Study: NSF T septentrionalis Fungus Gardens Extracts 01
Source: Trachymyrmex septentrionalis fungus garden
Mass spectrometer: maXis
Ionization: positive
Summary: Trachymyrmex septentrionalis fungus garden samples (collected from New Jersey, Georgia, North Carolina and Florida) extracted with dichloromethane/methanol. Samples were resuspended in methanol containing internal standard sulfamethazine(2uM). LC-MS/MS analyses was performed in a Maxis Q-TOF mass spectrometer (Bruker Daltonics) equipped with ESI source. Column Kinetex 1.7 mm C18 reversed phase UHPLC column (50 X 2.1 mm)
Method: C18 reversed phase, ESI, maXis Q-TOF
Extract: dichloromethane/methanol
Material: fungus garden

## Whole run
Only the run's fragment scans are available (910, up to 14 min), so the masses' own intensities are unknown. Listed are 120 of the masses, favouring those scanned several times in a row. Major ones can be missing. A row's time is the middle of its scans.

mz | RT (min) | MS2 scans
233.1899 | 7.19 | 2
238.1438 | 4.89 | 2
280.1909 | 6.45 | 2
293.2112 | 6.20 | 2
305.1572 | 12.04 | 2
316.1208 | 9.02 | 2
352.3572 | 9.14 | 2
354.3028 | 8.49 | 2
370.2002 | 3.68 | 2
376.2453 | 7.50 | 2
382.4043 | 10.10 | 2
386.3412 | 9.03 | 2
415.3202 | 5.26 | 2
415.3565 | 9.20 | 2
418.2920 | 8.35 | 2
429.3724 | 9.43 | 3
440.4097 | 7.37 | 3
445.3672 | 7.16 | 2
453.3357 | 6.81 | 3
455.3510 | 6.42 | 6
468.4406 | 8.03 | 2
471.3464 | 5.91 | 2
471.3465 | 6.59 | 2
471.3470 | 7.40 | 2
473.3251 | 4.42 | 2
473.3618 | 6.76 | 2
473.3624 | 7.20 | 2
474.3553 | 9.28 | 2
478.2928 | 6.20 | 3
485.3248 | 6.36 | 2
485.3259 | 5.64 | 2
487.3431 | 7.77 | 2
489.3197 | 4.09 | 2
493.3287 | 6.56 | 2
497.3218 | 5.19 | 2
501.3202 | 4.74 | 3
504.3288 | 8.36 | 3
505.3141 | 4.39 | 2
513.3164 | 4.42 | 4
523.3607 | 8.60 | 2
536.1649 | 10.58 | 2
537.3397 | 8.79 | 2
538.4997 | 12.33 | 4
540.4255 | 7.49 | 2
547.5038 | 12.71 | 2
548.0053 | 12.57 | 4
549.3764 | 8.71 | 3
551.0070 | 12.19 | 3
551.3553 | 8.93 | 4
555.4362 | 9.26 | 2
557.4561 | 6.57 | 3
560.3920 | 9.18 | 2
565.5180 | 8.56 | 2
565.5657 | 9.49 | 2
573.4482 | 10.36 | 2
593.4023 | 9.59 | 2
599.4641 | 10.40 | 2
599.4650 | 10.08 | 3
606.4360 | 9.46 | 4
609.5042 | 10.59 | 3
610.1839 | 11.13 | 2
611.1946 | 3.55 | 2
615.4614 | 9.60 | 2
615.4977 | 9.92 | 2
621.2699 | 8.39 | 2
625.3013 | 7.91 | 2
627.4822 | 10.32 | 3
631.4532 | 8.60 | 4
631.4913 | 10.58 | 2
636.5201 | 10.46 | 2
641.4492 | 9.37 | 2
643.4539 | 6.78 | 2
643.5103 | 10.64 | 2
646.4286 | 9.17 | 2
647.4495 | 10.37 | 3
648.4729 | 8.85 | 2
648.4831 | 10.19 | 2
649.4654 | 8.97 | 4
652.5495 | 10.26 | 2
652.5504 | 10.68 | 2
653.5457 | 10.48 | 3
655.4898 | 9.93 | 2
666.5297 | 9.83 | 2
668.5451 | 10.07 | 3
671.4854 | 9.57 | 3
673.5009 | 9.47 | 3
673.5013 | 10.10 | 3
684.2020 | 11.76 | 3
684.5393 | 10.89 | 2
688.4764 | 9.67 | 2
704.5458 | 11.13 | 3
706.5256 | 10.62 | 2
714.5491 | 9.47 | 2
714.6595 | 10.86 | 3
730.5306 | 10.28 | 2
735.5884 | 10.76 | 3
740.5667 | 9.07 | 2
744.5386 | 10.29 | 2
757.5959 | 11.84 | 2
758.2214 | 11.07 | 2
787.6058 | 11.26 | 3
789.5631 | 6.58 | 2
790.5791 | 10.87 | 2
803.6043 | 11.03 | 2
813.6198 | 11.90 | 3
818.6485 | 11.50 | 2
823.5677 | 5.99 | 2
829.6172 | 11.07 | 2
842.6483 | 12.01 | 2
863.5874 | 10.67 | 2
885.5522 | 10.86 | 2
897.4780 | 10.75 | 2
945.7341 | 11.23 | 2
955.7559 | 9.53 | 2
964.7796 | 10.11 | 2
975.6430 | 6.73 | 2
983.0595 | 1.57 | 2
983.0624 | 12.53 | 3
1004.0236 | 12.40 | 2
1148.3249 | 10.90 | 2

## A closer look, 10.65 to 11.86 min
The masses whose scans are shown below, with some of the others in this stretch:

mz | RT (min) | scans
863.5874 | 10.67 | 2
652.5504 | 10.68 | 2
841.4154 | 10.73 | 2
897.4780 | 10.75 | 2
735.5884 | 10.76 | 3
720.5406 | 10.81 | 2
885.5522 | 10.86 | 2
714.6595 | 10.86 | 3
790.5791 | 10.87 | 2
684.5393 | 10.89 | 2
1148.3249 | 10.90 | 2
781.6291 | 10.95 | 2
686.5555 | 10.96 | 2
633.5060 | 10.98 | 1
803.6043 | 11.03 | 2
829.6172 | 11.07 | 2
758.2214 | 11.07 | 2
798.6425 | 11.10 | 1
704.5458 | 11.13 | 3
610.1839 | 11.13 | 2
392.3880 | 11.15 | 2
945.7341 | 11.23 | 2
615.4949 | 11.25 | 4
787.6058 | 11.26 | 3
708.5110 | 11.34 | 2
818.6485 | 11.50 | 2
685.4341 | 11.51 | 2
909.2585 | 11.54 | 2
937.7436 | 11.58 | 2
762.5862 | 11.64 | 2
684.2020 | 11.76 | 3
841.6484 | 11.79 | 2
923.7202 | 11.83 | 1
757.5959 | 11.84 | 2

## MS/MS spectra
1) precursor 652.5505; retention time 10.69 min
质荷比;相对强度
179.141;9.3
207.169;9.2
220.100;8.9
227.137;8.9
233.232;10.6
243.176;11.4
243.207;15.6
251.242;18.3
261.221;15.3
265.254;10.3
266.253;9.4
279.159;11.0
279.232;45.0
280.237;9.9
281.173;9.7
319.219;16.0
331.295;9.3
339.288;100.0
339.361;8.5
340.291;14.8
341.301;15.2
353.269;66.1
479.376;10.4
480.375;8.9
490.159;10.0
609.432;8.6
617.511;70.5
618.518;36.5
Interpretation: Ion C39H74NO6+, likely [M+NH4]+ of C39H70O6; structure open. Estimated probability 0.90. Class: Glycerolipids.
Assigned peaks:
- 618.518: C39H70O5+•
- 617.511: C39H69O5+ (H2O + NH3 lost)
- 353.269: C21H37O4+
- 339.361: C23H47O+
- 339.288: C21H39O3+
- 279.232: C18H31O2+
- 279.159: C16H23O4+
- 261.221: C18H29O+

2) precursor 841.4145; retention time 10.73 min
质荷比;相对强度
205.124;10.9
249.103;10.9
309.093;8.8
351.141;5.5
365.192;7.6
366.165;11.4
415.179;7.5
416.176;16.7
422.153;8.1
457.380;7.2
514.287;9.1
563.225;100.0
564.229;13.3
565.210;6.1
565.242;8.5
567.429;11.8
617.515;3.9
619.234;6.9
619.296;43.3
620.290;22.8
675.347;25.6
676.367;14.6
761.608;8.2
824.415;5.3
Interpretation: [M+H]+ of C49H60O12; best candidate, uncertain: CC(C)(C)c1cc(CCC(=O)OCC(COC(=O)CCc2ccc(O)cc2)(COC(=O)CCc2ccc(O)cc2)COC(=O)CCc2ccc(O)cc2)cc(C(C)(C)C)c1O. Estimated probability 0.59. Class: Carboxylic acids and derivatives. A better scan would help confirm this.
Structure candidates for C49H60O12 [M+H]+, most likely first:
- CC(C)(C)c1cc(CCC(=O)OCC(COC(=O)CCc2ccc(O)cc2)(COC(=O)CCc2ccc(O)cc2)COC(=O)CCc2ccc(O)cc2)cc(C(C)(C)C)c1O (0.59)
- something else (0.41)
Assigned peaks:
- 675.347: C47H47O4+
- 565.242: C32H37O9+
- 563.225: C32H35O9+
- 416.176: C30H24O2+•
- 415.179: C16H31O12+

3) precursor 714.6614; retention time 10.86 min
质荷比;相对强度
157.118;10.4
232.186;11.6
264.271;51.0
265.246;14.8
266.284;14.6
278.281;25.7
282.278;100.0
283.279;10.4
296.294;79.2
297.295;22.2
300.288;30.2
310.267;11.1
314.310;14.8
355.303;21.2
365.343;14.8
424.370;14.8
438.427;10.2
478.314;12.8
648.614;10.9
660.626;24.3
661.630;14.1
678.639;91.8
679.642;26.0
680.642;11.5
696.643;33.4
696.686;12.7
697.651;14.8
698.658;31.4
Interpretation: Best ion formula, uncertain: C43H88NO6+. A better scan would help confirm this.

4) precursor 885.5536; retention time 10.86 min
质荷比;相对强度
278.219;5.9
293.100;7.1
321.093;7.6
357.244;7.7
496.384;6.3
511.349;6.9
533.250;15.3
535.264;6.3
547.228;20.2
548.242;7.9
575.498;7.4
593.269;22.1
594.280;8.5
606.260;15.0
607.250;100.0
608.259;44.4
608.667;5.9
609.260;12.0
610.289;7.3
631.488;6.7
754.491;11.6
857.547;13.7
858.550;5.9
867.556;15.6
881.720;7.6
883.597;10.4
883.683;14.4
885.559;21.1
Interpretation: Ion C55H73N4O6+, likely [M+H]+ of C55H72N4O6; structure open.

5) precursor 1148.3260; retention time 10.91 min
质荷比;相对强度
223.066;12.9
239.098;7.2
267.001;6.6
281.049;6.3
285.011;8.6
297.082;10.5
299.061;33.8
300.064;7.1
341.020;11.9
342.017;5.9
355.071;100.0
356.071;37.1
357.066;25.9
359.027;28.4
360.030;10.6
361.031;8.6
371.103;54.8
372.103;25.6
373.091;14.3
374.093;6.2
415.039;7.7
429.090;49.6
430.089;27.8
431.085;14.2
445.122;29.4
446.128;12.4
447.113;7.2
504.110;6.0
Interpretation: Reads as siloxane background ion. Estimated probability 0.95.

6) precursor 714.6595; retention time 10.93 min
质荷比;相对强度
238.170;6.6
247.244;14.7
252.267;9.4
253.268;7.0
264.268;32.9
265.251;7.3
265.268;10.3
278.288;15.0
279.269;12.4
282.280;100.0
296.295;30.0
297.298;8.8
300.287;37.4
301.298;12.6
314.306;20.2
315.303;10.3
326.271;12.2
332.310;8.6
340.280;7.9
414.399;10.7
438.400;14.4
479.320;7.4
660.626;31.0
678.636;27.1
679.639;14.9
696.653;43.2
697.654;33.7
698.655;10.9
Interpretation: A weak lead: Cer 43:0;O5, C43H87NO6, [M+H]+. A better scan would help confirm this. Estimated probability 0.55.
Assigned peaks:
- 696.653: C43H86NO5+ (H2O lost)
- 678.636: C43H84NO4+ (2 H2O lost)
- 660.626: C43H82NO3+ (3 H2O lost)
- 315.303: C23H39+
- 314.306: C19H40NO2+
- 296.295: C19H38NO+
- 282.280: C18H36NO+
- 279.269: C19H35O+
- 264.268: C18H34N+
- 252.267: C17H34N+

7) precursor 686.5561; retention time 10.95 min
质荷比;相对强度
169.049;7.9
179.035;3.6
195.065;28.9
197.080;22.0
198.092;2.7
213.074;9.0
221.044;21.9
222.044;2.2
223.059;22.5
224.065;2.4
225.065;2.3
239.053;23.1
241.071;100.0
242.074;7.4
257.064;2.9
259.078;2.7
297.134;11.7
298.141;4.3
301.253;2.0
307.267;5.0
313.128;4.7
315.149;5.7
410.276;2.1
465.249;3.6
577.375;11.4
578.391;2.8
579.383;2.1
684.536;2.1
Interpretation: Best ion formula, uncertain: C39H76NO8+. A better scan would help confirm this. Estimated probability 0.80.
Assigned peaks:
- 313.128: C15H21O7+
- 297.134: C15H21O6+
- 241.071: C11H13O6+
- 223.059: C11H11O5+
- 221.044: C11H9O5+
- 197.080: C10H13O4+
- 195.065: C10H11O4+
- 169.049: C8H9O4+

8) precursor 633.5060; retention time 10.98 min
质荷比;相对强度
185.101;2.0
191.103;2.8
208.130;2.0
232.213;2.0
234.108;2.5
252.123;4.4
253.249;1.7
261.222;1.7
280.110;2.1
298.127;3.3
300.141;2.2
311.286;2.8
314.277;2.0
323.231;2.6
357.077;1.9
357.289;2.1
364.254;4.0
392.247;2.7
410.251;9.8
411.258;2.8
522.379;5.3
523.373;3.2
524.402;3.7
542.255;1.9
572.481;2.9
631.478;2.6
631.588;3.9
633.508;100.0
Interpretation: Best ion formula, uncertain: C37H70NaO6+. Another ion of the same compound would help confirm this.

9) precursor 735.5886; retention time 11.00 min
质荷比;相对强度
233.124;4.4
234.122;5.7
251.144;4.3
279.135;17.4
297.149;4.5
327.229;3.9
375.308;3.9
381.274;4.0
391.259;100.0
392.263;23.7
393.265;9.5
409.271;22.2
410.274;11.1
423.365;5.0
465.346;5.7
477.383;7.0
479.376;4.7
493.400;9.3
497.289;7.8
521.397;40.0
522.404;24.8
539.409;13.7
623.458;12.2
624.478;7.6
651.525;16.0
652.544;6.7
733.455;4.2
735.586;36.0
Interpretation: Best ion formula, uncertain: C43H79N2O7+. Estimated probability 0.59.
Assigned peaks:
- 735.586: C43H79N2O7+ precursor
- 522.404: C30H54N2O5+•
- 521.397: C30H53N2O5+
- 493.400: C29H53N2O4+
- 409.271: C22H37N2O5+
- 391.259: C22H35N2O4+
- 381.274: C21H37N2O4+
- 297.149: C19H21O3+
- 251.144: C18H19O+

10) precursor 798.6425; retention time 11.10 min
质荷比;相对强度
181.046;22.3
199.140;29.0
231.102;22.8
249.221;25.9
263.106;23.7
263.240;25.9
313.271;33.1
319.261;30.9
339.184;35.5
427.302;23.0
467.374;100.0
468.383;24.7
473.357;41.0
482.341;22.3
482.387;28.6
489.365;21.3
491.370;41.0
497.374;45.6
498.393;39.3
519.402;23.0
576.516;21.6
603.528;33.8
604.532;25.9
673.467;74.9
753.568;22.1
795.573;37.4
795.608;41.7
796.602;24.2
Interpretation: Best ion formula, uncertain: C46H88NO9+. A better scan would help confirm this.

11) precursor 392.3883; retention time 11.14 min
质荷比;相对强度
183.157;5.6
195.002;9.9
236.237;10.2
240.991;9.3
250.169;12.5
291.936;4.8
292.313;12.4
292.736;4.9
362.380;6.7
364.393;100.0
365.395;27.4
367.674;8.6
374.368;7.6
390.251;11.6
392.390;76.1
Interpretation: Losses from the precursor: CO to 364.393. Tentative formulas, best first: C26H50NO+ 0.46.

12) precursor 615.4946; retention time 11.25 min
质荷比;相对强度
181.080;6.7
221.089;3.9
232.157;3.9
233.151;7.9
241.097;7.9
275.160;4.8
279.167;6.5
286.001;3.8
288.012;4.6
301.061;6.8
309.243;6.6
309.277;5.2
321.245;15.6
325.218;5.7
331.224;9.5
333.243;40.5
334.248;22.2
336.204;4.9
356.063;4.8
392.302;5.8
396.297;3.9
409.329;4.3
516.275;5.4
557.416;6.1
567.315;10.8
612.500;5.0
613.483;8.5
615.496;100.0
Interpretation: Best ion formula, uncertain: C37H68NaO5+. Estimated probability 0.54.
Assigned peaks:
- 615.496: C37H68NaO5+ precursor
- 557.416: C33H58NaO5+ (C4H10 lost)
- 409.329: C23H46NaO4+
- 333.243: C21H33O3+
- 331.224: C19H32NaO3+
- 309.243: C19H33O3+
- 233.151: C13H22NaO2+

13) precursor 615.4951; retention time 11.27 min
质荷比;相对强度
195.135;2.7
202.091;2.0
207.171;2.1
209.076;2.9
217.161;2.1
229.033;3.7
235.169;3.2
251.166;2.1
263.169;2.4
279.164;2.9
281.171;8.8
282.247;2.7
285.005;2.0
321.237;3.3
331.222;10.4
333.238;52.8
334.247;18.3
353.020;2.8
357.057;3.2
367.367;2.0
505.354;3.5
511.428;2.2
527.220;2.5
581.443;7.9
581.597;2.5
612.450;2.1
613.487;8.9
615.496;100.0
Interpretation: Best ion formula, uncertain: C37H68NaO5+. Estimated probability 0.58.
Assigned peaks:
- 615.496: C37H68NaO5+ precursor
- 333.238: C19H34NaO3+
- 281.171: C14H26NaO4+
- 235.169: C15H23O2+
- 195.135: C10H20NaO2+

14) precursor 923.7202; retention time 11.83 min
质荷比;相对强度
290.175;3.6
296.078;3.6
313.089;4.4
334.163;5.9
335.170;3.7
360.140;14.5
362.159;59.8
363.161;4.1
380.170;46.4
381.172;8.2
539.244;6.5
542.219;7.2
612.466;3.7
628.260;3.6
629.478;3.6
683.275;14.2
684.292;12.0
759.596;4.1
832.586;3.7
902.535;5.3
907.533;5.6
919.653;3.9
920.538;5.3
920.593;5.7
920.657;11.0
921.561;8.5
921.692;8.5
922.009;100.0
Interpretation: Best ion formula, uncertain: C53H100N2O8P+.

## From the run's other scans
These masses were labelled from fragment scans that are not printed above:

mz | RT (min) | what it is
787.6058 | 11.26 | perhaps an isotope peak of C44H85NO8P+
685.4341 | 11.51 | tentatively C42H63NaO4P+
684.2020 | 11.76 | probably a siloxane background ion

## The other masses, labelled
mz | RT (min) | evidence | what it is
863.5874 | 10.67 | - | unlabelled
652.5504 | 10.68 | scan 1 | probably C39H70O6 [M+NH4]+
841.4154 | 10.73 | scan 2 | tentatively CC(C)(C)c1cc(CCC(=O)OCC(COC(=O)CCc2ccc(O)cc2)(COC(=O)CCc2ccc(O)cc2)COC(=O)CCc2ccc(O)cc2)cc(C(C)(C)C)c1O, C49H60O12 [M+H]+, usually a lab contaminant
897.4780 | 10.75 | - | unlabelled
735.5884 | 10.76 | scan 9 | tentatively C43H79N2O7+
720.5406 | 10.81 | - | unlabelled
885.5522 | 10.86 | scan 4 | probably C55H72N4O6 [M+H]+
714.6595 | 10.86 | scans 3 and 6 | tentatively Cer 43:0;O5, C43H87NO6 [M+H]+
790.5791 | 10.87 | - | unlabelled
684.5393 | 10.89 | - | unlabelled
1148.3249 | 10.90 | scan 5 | probably a siloxane background ion
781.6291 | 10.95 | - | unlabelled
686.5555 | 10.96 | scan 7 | tentatively C39H76NO8+
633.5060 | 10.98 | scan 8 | tentatively C37H70NaO6+
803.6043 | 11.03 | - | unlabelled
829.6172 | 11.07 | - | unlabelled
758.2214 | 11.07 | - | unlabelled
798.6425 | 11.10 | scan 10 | tentatively C46H88NO9+
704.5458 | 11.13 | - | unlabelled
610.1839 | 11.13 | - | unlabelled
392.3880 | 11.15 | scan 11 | unlabelled
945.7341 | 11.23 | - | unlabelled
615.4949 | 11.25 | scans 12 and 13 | tentatively C37H68NaO5+
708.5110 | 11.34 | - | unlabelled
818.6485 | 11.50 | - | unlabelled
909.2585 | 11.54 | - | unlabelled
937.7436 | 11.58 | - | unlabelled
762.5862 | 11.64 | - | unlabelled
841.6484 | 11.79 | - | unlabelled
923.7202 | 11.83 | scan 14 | tentatively C53H100N2O8P+
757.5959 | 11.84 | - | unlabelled